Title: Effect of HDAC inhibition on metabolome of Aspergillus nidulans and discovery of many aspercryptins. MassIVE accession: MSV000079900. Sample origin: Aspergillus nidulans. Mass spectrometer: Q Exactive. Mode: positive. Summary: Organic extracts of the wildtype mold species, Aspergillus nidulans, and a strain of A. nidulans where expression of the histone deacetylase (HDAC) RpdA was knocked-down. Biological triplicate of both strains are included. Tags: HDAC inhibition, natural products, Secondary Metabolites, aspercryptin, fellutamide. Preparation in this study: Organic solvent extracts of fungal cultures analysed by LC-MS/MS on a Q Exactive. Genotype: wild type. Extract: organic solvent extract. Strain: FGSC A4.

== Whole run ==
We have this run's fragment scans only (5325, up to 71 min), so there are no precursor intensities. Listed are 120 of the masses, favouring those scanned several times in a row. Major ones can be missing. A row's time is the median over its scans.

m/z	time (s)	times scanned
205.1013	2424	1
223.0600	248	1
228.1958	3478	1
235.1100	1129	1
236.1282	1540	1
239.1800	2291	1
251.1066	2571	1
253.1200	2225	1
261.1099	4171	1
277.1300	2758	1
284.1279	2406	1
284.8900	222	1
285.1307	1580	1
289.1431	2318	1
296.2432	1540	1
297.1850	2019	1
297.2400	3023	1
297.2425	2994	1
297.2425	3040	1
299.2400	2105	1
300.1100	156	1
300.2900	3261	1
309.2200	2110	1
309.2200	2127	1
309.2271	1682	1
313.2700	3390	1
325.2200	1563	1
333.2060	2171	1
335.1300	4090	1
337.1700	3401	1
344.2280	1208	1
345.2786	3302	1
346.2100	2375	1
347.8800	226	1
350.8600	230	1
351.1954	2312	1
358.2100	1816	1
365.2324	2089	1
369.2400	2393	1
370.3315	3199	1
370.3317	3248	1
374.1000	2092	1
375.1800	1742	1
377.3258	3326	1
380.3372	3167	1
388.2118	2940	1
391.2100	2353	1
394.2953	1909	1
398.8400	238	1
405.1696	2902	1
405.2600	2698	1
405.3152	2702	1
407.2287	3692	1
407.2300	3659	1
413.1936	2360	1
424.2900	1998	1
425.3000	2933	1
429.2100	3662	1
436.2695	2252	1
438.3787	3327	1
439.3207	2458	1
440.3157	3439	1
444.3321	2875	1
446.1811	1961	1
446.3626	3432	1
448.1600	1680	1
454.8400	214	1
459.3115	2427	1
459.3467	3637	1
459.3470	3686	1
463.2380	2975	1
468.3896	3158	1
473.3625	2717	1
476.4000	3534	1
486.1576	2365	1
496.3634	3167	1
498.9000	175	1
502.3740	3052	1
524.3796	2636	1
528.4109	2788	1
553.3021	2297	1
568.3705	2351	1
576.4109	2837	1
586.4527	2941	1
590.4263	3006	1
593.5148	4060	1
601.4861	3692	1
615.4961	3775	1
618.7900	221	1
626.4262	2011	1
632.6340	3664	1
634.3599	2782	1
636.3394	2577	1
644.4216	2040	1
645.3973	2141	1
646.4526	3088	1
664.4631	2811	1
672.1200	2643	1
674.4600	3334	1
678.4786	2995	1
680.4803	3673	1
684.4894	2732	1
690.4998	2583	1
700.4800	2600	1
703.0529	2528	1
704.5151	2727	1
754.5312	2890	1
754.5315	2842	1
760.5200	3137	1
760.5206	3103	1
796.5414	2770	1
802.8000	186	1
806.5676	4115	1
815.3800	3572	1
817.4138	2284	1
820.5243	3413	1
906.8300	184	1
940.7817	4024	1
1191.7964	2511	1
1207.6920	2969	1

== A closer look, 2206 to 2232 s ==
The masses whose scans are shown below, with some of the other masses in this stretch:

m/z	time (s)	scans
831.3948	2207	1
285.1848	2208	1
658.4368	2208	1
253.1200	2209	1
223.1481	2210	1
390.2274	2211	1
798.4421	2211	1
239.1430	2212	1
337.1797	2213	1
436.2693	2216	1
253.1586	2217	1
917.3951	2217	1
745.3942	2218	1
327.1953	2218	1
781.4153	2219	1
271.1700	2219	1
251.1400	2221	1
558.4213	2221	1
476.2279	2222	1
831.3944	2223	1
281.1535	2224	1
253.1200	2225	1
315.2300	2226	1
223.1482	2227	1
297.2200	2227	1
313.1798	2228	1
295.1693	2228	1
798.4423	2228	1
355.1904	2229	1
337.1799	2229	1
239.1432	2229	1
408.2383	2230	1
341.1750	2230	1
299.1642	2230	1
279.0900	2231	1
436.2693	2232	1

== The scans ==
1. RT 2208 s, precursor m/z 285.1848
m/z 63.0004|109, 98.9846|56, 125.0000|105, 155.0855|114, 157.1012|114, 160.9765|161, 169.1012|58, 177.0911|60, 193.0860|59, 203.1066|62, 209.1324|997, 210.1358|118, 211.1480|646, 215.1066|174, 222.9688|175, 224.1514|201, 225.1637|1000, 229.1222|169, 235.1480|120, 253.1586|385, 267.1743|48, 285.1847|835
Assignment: The ion is C19H25O2+. Confidence 0.99.
Fragment ions: m/z 285.1847 precursor | m/z 267.1743 C19H23O+ (loss of H2O) | m/z 253.1586 C18H21O+ (loss of CH4O) | m/z 235.1480 C18H19+ | m/z 229.1222 C15H17O2+ (loss of C4H8) | m/z 225.1637 C17H21+ (loss of C2H4O2) | m/z 215.1066 C14H15O2+ (loss of C5H10) | m/z 211.1480 C16H19+ (loss of C3H6O2) | m/z 209.1324 C16H17+ (loss of C3H8O2) | m/z 203.1066 C13H15O2+ (loss of C6H10) | m/z 177.0911 C11H13O2+ | m/z 169.1012 C13H13+ | m/z 157.1012 C12H13+ | m/z 155.0855 C12H11+

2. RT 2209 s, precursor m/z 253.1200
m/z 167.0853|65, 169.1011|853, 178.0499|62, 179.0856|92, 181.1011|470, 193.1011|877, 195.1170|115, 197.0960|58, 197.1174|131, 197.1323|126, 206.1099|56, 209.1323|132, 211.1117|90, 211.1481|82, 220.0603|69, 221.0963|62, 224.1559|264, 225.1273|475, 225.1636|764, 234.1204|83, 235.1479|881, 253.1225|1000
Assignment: Ion formula probably C17H17O2+. Confidence 0.69.
Fragment ions: m/z 253.1225 precursor | m/z 225.1273 C16H17O+ (loss of CO) | m/z 221.0963 C16H13O+ (loss of CH4O) | m/z 211.1117 C15H15O+ (loss of C2H2O) | m/z 209.1323 C16H17+ (loss of CO2) | m/z 197.1323 C15H17+ (loss of C2O2) | m/z 197.0960 C14H13O+ (loss of C3H4O) | m/z 195.1170 C15H15+ (loss of C2H2O2) | m/z 193.1011 C15H13+ (loss of C2H4O2) | m/z 181.1011 C14H13+ (loss of C3H4O2) | m/z 179.0856 C14H11+ (loss of C3H6O2) | m/z 169.1011 C13H13+ (loss of C4H4O2) | m/z 167.0853 C13H11+ (loss of C4H6O2)

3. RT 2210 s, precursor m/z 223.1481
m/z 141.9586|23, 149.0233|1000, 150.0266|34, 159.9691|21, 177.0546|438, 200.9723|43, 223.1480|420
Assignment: The ion is C17H19+. May be an in-source fragment. Much of the strong signal is not assigned to this ion.

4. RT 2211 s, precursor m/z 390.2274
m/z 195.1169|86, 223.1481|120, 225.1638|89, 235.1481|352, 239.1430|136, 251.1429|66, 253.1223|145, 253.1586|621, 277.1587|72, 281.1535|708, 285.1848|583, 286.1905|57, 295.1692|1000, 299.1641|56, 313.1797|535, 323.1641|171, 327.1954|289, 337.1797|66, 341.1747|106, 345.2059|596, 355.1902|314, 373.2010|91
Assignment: The ion is C22H32NO5+. Confidence 0.95. Class: Prenol lipids.
Fragment ions: m/z 373.2010 C22H29O5+ (loss of NH3) | m/z 355.1902 C22H27O4+ (loss of H2O + NH3) | m/z 345.2059 C21H29O4+ (loss of CH3NO) | m/z 341.1747 C21H25O4+ | m/z 337.1797 C22H25O3+ (loss of 2 H2O + NH3) | m/z 327.1954 C21H27O3+ (loss of CH5NO2) | m/z 323.1641 C21H23O3+ | m/z 313.1797 C20H25O3+ (loss of C2H7NO2) | m/z 299.1641 C19H23O3+ (loss of C3H9NO2) | m/z 295.1692 C20H23O2+ | m/z 285.1848 C19H25O2+ | m/z 281.1535 C19H21O2+ | m/z 277.1587 C20H21O+ | m/z 253.1586 C18H21O+ | m/z 239.1430 C17H19O+ | m/z 225.1638 C17H21+ | m/z 223.1481 C17H19+ | m/z 195.1169 C15H15+

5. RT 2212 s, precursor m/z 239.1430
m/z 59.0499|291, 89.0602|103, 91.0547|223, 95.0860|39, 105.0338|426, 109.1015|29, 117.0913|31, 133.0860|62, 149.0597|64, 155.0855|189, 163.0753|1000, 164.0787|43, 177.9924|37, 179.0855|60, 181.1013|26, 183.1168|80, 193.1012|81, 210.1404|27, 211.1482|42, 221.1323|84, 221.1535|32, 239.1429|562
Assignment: Ion formula probably C17H19O+. Confidence 0.65.
Fragment ions: m/z 239.1429 precursor | m/z 221.1323 C17H17+ (loss of H2O) | m/z 211.1482 C16H19+ (loss of CO) | m/z 193.1012 C15H13+ (loss of C2H6O) | m/z 183.1168 C14H15+ (loss of C3H4O) | m/z 179.0855 C14H11+ (loss of C3H8O) | m/z 155.0855 C12H11+ (loss of C5H8O) | m/z 105.0338 C7H5O+ | m/z 91.0547 C7H7+ | m/z 59.0499 C3H7O+

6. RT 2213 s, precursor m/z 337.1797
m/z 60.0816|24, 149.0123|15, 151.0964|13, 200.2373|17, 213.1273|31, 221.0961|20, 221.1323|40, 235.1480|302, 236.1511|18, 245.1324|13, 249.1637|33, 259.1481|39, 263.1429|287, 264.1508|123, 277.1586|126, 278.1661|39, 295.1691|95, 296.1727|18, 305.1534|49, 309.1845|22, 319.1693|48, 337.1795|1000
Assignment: The ion is C22H25O3+. Confidence 0.99.
Fragment ions: m/z 337.1795 precursor | m/z 319.1693 C22H23O2+ (loss of H2O) | m/z 305.1534 C21H21O2+ (loss of CH4O) | m/z 295.1691 C20H23O2+ (loss of C2H2O) | m/z 277.1586 C20H21O+ (loss of C2H4O2) | m/z 264.1508 C19H20O+• | m/z 263.1429 C19H19O+ (loss of C3H6O2) | m/z 259.1481 C20H19+ (loss of C2H6O3) | m/z 249.1637 C19H21+ (loss of C3H4O3) | m/z 245.1324 C19H17+ (loss of C3H8O3) | m/z 235.1480 C18H19+ | m/z 221.1323 C17H17+ | m/z 221.0961 C16H13O+ | m/z 213.1273 C15H17O+

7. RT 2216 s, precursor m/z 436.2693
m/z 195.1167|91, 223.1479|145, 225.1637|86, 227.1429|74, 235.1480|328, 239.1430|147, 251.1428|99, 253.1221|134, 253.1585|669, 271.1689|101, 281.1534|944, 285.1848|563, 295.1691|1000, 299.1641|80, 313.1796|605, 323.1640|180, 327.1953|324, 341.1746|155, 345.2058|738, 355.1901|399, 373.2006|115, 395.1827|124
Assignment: C24H38NO6+; most likely C24H34O6 as [M+NH4]+. No structure assigned. Much of the strong signal is not assigned to this ion.

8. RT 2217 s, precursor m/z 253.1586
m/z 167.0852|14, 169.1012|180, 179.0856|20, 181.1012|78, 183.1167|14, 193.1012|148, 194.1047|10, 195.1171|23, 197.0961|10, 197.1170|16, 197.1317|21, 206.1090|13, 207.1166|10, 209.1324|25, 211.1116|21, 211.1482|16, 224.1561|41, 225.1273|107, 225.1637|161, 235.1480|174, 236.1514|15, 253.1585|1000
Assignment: The ion is C18H21O+. Confidence 1.00.
Fragment ions: m/z 253.1585 precursor | m/z 235.1480 C18H19+ (loss of H2O) | m/z 225.1637 C17H21+ (loss of CO) | m/z 225.1273 C16H17O+ (loss of C2H4) | m/z 224.1561 C17H20+• | m/z 211.1482 C16H19+ (loss of C2H2O) | m/z 211.1116 C15H15O+ (loss of C3H6) | m/z 209.1324 C16H17+ (loss of C2H4O) | m/z 207.1166 C16H15+ (loss of C2H6O) | m/z 197.0961 C14H13O+ (loss of C4H8) | m/z 195.1171 C15H15+ (loss of C3H6O) | m/z 193.1012 C15H13+ (loss of C3H8O) | m/z 183.1167 C14H15+ (loss of C4H6O) | m/z 181.1012 C14H13+ (loss of C4H8O) | m/z 179.0856 C14H11+ (loss of C4H10O) | m/z 169.1012 C13H13+ (loss of C5H8O) | m/z 167.0852 C13H11+ (loss of C5H10O)

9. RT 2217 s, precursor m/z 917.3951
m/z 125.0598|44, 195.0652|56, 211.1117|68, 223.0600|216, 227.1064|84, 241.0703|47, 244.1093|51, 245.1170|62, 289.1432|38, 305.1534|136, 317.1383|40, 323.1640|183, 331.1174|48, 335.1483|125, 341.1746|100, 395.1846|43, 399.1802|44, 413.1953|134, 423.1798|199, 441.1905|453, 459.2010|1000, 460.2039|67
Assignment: The ion is C50H61O16+. Confidence 0.97.
Fragment ions: m/z 459.2010 C25H31O8+ | m/z 441.1905 C25H29O7+ | m/z 423.1798 C25H27O6+ | m/z 399.1802 C23H27O6+ | m/z 341.1746 C21H25O4+ | m/z 331.1174 C18H19O6+ | m/z 323.1640 C21H23O3+ | m/z 305.1534 C21H21O2+ | m/z 245.1170 C15H17O3+ | m/z 227.1064 C15H15O2+ | m/z 223.0600 C11H11O5+ | m/z 211.1117 C15H15O+ | m/z 195.0652 C10H11O4+ | m/z 125.0598 C7H9O2+

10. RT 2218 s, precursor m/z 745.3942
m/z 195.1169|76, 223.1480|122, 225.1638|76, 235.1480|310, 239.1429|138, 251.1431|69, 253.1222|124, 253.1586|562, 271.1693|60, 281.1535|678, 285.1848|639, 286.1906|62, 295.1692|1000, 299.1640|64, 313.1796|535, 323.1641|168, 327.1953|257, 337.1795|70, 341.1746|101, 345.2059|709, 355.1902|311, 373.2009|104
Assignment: Ion formula probably C44H57O10+. Confidence 0.65.
Fragment ions: m/z 373.2009 C22H29O5+ | m/z 355.1902 C22H27O4+ | m/z 345.2059 C21H29O4+ | m/z 341.1746 C21H25O4+ | m/z 337.1795 C22H25O3+ | m/z 327.1953 C21H27O3+ | m/z 323.1641 C21H23O3+ | m/z 313.1796 C20H25O3+ | m/z 299.1640 C19H23O3+ | m/z 295.1692 C20H23O2+ | m/z 285.1848 C19H25O2+ | m/z 281.1535 C19H21O2+ | m/z 271.1693 C18H23O2+ | m/z 253.1586 C18H21O+ | m/z 253.1222 C17H17O2+ | m/z 251.1431 C18H19O+ | m/z 239.1429 C17H19O+ | m/z 235.1480 C18H19+ | m/z 225.1638 C17H21+ | m/z 223.1480 C17H19+ | m/z 195.1169 C15H15+

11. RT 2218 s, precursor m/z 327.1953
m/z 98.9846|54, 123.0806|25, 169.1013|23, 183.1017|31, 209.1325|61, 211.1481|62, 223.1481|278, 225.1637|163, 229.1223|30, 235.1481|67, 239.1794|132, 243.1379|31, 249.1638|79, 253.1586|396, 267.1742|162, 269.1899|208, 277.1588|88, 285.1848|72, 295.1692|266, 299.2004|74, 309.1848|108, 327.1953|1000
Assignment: The ion is C21H27O3+. Confidence 1.00.
Fragment ions: m/z 327.1953 precursor | m/z 309.1848 C21H25O2+ (loss of H2O) | m/z 299.2004 C20H27O2+ (loss of CO) | m/z 295.1692 C20H23O2+ (loss of CH4O) | m/z 285.1848 C19H25O2+ (loss of C2H2O) | m/z 277.1588 C20H21O+ | m/z 269.1899 C19H25O+ (loss of C2H2O2) | m/z 267.1742 C19H23O+ (loss of C2H4O2) | m/z 253.1586 C18H21O+ (loss of C3H6O2) | m/z 249.1638 C19H21+ (loss of C2H6O3) | m/z 243.1379 C16H19O2+ (loss of C5H8O) | m/z 239.1794 C18H23+ (loss of C3H4O3) | m/z 235.1481 C18H19+ (loss of C3H8O3) | m/z 229.1223 C15H17O2+ (loss of C6H10O) | m/z 225.1637 C17H21+ | m/z 223.1481 C17H19+ | m/z 211.1481 C16H19+ | m/z 209.1325 C16H17+ | m/z 183.1017 C10H15O3+ | m/z 169.1013 C13H13+ | m/z 123.0806 C8H11O+

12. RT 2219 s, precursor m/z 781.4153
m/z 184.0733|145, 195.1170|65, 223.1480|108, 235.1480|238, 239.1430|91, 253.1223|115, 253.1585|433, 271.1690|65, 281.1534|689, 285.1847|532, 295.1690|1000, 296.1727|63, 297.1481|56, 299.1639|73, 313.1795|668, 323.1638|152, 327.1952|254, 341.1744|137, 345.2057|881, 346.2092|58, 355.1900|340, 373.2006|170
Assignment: The ion is C44H61O12+. Confidence 0.93. Class: Prenol lipids.
Fragment ions: m/z 373.2006 C22H29O5+ | m/z 345.2057 C21H29O4+ | m/z 327.1952 C21H27O3+ | m/z 323.1638 C21H23O3+ | m/z 313.1795 C20H25O3+ | m/z 299.1639 C19H23O3+ | m/z 295.1690 C20H23O2+ | m/z 285.1847 C19H25O2+ | m/z 281.1534 C19H21O2+ | m/z 271.1690 C18H23O2+ | m/z 253.1585 C18H21O+ | m/z 253.1223 C17H17O2+ | m/z 239.1430 C17H19O+ | m/z 235.1480 C18H19+ | m/z 223.1480 C17H19+ | m/z 195.1170 C15H15+

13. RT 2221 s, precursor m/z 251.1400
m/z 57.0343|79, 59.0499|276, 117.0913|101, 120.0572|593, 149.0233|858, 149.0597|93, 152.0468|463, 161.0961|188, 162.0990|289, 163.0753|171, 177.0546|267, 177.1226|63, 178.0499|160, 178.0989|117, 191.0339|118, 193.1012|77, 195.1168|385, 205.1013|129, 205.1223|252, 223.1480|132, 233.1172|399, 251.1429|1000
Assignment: Fragments with one fitting formula: 117.0913 C6H13O2+.

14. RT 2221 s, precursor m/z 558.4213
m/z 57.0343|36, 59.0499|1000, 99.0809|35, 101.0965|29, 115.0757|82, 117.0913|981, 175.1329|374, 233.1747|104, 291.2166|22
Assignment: [M+NH4]+ of C27H56O10: PPG (9), CC(O)COC(C)COC(C)COC(C)COC(C)COC(C)COC(C)COC(C)COC(C)CO. Confidence 0.96. Class: Organooxygen compounds.
Fragment ions: m/z 233.1747 C12H25O4+ | m/z 175.1329 C9H19O3+ | m/z 117.0913 C6H13O2+ | m/z 115.0757 C6H11O2+ | m/z 59.0499 C3H7O+
Structure candidates for C27H56O10 [M+NH4]+, most likely first: PPG (9), CC(O)COC(C)COC(C)COC(C)COC(C)COC(C)COC(C)COC(C)COC(C)CO, p=96% | something else, p=4%

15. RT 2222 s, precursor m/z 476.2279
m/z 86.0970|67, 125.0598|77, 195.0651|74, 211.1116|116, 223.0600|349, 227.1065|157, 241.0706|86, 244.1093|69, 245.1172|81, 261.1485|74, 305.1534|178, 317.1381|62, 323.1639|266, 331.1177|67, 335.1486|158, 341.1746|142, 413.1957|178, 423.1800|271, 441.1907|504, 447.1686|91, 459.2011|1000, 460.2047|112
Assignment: C25H34NO8+; most likely C25H30O8 as [M+NH4]+. No structure assigned. Confidence 0.99.
Fragment ions: m/z 459.2011 C25H31O8+ (loss of NH3) | m/z 441.1907 C25H29O7+ (loss of H2O + NH3) | m/z 423.1800 C25H27O6+ (loss of 2 H2O + NH3) | m/z 413.1957 C24H29O6+ (loss of CH5NO2) | m/z 341.1746 C21H25O4+ | m/z 335.1486 C18H23O6+ | m/z 331.1177 C18H19O6+ | m/z 323.1639 C21H23O3+ | m/z 317.1381 C18H21O5+ | m/z 261.1485 C16H21O3+ | m/z 245.1172 C15H17O3+ | m/z 241.0706 C11H13O6+ | m/z 227.1065 C15H15O2+ | m/z 223.0600 C11H11O5+ | m/z 211.1116 C15H15O+ | m/z 195.0651 C10H11O4+ | m/z 125.0598 C7H9O2+

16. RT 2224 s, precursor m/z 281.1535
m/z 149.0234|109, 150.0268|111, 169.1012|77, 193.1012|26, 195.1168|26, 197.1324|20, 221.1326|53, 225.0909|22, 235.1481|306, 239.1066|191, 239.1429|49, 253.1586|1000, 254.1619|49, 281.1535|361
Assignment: The ion is C19H21O2+. Confidence 1.00.
Fragment ions: m/z 281.1535 precursor | m/z 253.1586 C18H21O+ (loss of CO) | m/z 239.1429 C17H19O+ (loss of C2H2O) | m/z 239.1066 C16H15O2+ (loss of C3H6) | m/z 235.1481 C18H19+ (loss of CH2O2) | m/z 221.1326 C17H17+ (loss of C2H4O2) | m/z 169.1012 C13H13+

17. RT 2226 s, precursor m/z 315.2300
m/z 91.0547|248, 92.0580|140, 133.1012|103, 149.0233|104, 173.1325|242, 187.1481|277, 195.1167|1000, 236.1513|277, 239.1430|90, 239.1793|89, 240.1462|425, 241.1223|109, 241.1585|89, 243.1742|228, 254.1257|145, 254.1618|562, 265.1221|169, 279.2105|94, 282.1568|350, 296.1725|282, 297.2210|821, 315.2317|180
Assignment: Ion formula probably C21H31O2+. Much of the strong signal is not assigned to this ion.

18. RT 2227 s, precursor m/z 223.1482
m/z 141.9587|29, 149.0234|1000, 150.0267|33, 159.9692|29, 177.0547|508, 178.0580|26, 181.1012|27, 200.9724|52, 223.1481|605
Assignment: The ion is C17H19+. May be an in-source fragment. Much of the strong signal is not assigned to this ion.

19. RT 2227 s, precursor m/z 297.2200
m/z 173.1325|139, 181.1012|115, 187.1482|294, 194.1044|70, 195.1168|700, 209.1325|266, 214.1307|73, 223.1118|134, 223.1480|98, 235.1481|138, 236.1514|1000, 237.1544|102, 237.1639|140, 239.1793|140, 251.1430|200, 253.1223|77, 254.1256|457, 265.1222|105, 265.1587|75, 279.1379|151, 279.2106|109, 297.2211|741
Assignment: Neutral losses: H2O to 279.2106. Fragments with one fitting formula: 173.1325 C13H17+.

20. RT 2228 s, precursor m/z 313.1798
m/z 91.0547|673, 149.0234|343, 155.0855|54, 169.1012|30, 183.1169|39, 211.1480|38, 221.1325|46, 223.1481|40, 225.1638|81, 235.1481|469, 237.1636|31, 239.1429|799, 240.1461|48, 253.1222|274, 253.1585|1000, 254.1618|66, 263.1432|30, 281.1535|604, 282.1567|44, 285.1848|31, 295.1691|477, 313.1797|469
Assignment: The ion is C20H25O3+. Confidence 0.99.
Fragment ions: m/z 313.1797 precursor | m/z 295.1691 C20H23O2+ (loss of H2O) | m/z 281.1535 C19H21O2+ (loss of CH4O) | m/z 253.1585 C18H21O+ (loss of C2H4O2) | m/z 253.1222 C17H17O2+ (loss of C3H8O) | m/z 239.1429 C17H19O+ (loss of C3H6O2) | m/z 235.1481 C18H19+ (loss of C2H6O3) | m/z 225.1638 C17H21+ (loss of C3H4O3) | m/z 221.1325 C17H17+ (loss of C3H8O3) | m/z 155.0855 C12H11+ | m/z 149.0234 C8H5O3+ | m/z 91.0547 C7H7+

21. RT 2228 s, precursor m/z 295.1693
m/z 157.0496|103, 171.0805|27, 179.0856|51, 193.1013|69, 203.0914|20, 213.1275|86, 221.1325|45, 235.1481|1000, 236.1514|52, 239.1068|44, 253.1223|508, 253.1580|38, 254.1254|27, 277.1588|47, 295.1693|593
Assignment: The ion is C20H23O2+. Confidence 1.00.
Fragment ions: m/z 295.1693 precursor | m/z 277.1588 C20H21O+ (loss of H2O) | m/z 253.1223 C17H17O2+ (loss of C3H6) | m/z 239.1068 C16H15O2+ (loss of C4H8) | m/z 235.1481 C18H19+ (loss of C2H4O2) | m/z 221.1325 C17H17+ (loss of C3H6O2) | m/z 213.1275 C15H17O+ (loss of C5H6O) | m/z 193.1013 C15H13+ | m/z 179.0856 C14H11+

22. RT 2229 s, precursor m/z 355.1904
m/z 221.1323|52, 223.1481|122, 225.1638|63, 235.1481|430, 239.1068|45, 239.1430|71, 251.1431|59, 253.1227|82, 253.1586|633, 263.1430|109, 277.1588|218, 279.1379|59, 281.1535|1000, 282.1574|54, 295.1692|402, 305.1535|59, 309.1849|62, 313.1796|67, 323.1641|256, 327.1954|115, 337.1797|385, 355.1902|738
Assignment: The ion is C22H27O4+. Confidence 1.00.
Fragment ions: m/z 355.1902 precursor | m/z 337.1797 C22H25O3+ (loss of H2O) | m/z 327.1954 C21H27O3+ (loss of CO) | m/z 323.1641 C21H23O3+ (loss of CH4O) | m/z 313.1796 C20H25O3+ (loss of C2H2O) | m/z 309.1849 C21H25O2+ (loss of CH2O2) | m/z 305.1535 C21H21O2+ | m/z 295.1692 C20H23O2+ (loss of C2H4O2) | m/z 281.1535 C19H21O2+ (loss of C3H6O2) | m/z 279.1379 C19H19O2+ (loss of C3H8O2) | m/z 277.1588 C20H21O+ (loss of C2H6O3) | m/z 263.1430 C19H19O+ (loss of C3H8O3) | m/z 253.1586 C18H21O+ | m/z 253.1227 C17H17O2+ | m/z 251.1431 C18H19O+ | m/z 239.1430 C17H19O+ | m/z 239.1068 C16H15O2+ | m/z 235.1481 C18H19+ | m/z 225.1638 C17H21+ | m/z 223.1481 C17H19+ | m/z 221.1323 C17H17+

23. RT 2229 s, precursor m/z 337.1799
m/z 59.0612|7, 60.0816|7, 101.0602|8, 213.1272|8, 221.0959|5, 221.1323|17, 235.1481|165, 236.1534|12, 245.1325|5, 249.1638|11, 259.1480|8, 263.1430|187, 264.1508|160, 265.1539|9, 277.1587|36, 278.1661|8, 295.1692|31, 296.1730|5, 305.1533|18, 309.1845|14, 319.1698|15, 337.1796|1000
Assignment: The ion is C22H25O3+. Confidence 0.99.
Fragment ions: m/z 337.1796 precursor | m/z 319.1698 C22H23O2+ (loss of H2O) | m/z 305.1533 C21H21O2+ (loss of CH4O) | m/z 295.1692 C20H23O2+ (loss of C2H2O) | m/z 277.1587 C20H21O+ (loss of C2H4O2) | m/z 264.1508 C19H20O+• | m/z 263.1430 C19H19O+ (loss of C3H6O2) | m/z 259.1480 C20H19+ (loss of C2H6O3) | m/z 249.1638 C19H21+ (loss of C3H4O3) | m/z 235.1481 C18H19+ | m/z 221.1323 C17H17+ | m/z 213.1272 C15H17O+ | m/z 101.0602 C5H9O2+

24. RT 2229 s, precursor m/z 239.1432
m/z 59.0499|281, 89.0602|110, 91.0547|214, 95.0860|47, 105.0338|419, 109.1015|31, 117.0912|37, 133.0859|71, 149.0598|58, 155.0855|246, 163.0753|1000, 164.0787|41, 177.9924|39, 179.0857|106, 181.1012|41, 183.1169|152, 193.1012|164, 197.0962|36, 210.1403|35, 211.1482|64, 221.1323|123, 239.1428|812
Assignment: Ion formula probably C17H19O+. Confidence 0.65.
Fragment ions: m/z 239.1428 precursor | m/z 221.1323 C17H17+ (loss of H2O) | m/z 211.1482 C16H19+ (loss of CO) | m/z 193.1012 C15H13+ (loss of C2H6O) | m/z 183.1169 C14H15+ (loss of C3H4O) | m/z 181.1012 C14H13+ (loss of C3H6O) | m/z 179.0857 C14H11+ (loss of C3H8O) | m/z 155.0855 C12H11+ (loss of C5H8O) | m/z 105.0338 C7H5O+ | m/z 95.0860 C7H11+ | m/z 91.0547 C7H7+ | m/z 59.0499 C3H7O+

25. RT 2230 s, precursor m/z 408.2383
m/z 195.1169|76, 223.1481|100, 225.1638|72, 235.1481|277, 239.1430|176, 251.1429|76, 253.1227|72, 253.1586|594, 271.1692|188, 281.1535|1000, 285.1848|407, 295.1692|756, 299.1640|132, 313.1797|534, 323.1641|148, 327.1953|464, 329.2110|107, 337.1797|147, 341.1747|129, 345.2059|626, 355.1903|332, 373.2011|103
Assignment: C22H34NO6+; most likely C22H30O6 as [M+NH4]+. No structure assigned. Confidence 0.99.
Fragment ions: m/z 373.2011 C22H29O5+ (loss of H2O + NH3) | m/z 355.1903 C22H27O4+ (loss of 2 H2O + NH3) | m/z 345.2059 C21H29O4+ (loss of CH5NO2) | m/z 341.1747 C21H25O4+ | m/z 337.1797 C22H25O3+ | m/z 329.2110 C21H29O3+ (loss of CH5NO3) | m/z 327.1953 C21H27O3+ | m/z 323.1641 C21H23O3+ | m/z 313.1797 C20H25O3+ | m/z 299.1640 C19H23O3+ | m/z 295.1692 C20H23O2+ | m/z 285.1848 C19H25O2+ | m/z 281.1535 C19H21O2+ | m/z 271.1692 C18H23O2+ | m/z 225.1638 C17H21+ | m/z 223.1481 C17H19+ | m/z 195.1169 C15H15+

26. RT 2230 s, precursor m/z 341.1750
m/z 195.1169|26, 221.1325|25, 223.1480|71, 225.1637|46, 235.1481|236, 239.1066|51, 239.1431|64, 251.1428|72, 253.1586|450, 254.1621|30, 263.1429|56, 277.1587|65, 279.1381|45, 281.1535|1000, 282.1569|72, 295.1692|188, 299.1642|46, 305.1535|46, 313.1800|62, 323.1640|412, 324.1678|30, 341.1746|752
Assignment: The ion is C21H25O4+. Confidence 1.00.
Fragment ions: m/z 341.1746 precursor | m/z 323.1640 C21H23O3+ (loss of H2O) | m/z 313.1800 C20H25O3+ (loss of CO) | m/z 305.1535 C21H21O2+ (loss of 2 H2O) | m/z 299.1642 C19H23O3+ (loss of C2H2O) | m/z 295.1692 C20H23O2+ (loss of CH2O2) | m/z 281.1535 C19H21O2+ (loss of C2H4O2) | m/z 279.1381 C19H19O2+ (loss of C2H6O2) | m/z 277.1587 C20H21O+ (loss of CH2O2 + H2O) | m/z 263.1429 C19H19O+ (loss of C2H6O3) | m/z 253.1586 C18H21O+ (loss of C3H4O3) | m/z 251.1428 C18H19O+ (loss of C3H6O3) | m/z 239.1431 C17H19O+ | m/z 239.1066 C16H15O2+ | m/z 235.1481 C18H19+ | m/z 225.1637 C17H21+ | m/z 223.1480 C17H19+

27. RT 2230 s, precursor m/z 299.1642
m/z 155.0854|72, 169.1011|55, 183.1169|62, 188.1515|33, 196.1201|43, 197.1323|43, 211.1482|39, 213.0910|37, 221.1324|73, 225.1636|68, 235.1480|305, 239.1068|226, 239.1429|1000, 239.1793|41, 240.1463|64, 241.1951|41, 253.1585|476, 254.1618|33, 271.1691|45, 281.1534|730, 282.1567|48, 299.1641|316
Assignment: The ion is C19H23O3+. Confidence 1.00.
Fragment ions: m/z 299.1641 precursor | m/z 281.1534 C19H21O2+ (loss of H2O) | m/z 271.1691 C18H23O2+ (loss of CO) | m/z 253.1585 C18H21O+ (loss of CH2O2) | m/z 239.1429 C17H19O+ (loss of C2H4O2) | m/z 239.1068 C16H15O2+ (loss of C3H8O) | m/z 235.1480 C18H19+ (loss of CH2O2 + H2O) | m/z 225.1636 C17H21+ (loss of C2H2O3) | m/z 221.1324 C17H17+ (loss of C2H6O3) | m/z 197.1323 C15H17+ | m/z 183.1169 C14H15+ | m/z 169.1011 C13H13+ | m/z 155.0854 C12H11+

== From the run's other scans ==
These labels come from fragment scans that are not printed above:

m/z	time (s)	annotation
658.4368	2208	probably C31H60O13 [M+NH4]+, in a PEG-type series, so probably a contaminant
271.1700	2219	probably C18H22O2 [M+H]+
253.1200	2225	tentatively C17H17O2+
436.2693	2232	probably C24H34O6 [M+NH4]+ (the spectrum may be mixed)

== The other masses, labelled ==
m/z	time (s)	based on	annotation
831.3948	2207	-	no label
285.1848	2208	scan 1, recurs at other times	C19H25O2+ (perhaps background, or a peak's tail)
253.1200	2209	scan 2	tentatively C17H17O2+
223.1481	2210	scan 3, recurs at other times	probably C17H19+ (the spectrum may be mixed) (perhaps background, or a peak's tail)
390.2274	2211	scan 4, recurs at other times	C22H32NO5+ (perhaps background, or a peak's tail)
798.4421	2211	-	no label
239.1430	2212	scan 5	tentatively C17H19O+
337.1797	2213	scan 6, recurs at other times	C22H25O3+ (perhaps background, or a peak's tail)
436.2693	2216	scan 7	probably C24H34O6 [M+NH4]+ (the spectrum may be mixed)
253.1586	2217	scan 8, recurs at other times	C18H21O+ (perhaps background, or a peak's tail)
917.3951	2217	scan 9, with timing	probably [2M+H]+ of the molecule that gives 476.2279 (C25H30O8)
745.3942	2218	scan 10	tentatively C44H57O10+
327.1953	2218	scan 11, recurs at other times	C21H27O3+ (perhaps background, or a peak's tail)
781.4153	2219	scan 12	C44H61O12+
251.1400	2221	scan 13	no label
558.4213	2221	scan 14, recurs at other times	PPG (9), C27H56O10 [M+NH4]+, usually a lab contaminant (perhaps background, or a peak's tail)
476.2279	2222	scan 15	probably C25H30O8 [M+NH4]+
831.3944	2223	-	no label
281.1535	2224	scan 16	C19H21O2+
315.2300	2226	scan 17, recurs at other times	tentatively C21H31O2+ (the spectrum may be mixed) (perhaps background, or a peak's tail)
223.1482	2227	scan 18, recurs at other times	probably C17H19+ (the spectrum may be mixed) (perhaps background, or a peak's tail)
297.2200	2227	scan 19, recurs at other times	no label (perhaps background, or a peak's tail)
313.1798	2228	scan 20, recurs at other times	C20H25O3+ (perhaps background, or a peak's tail)
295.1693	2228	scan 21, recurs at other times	C20H23O2+ (perhaps background, or a peak's tail)
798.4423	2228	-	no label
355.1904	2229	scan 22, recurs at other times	C22H27O4+ (perhaps background, or a peak's tail)
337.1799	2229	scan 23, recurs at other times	C22H25O3+ (perhaps background, or a peak's tail)
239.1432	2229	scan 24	tentatively C17H19O+
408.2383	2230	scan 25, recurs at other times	probably C22H30O6 [M+NH4]+ (perhaps background, or a peak's tail)
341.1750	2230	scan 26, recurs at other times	C21H25O4+ (perhaps background, or a peak's tail)
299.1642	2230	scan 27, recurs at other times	C19H23O3+ (perhaps background, or a peak's tail)
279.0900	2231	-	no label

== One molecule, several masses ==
- At 2222 s, 2 masses probably come from one molecule, C25H30O8: 476.2279 [M+NH4]+ and 917.3951 [2M+H]+.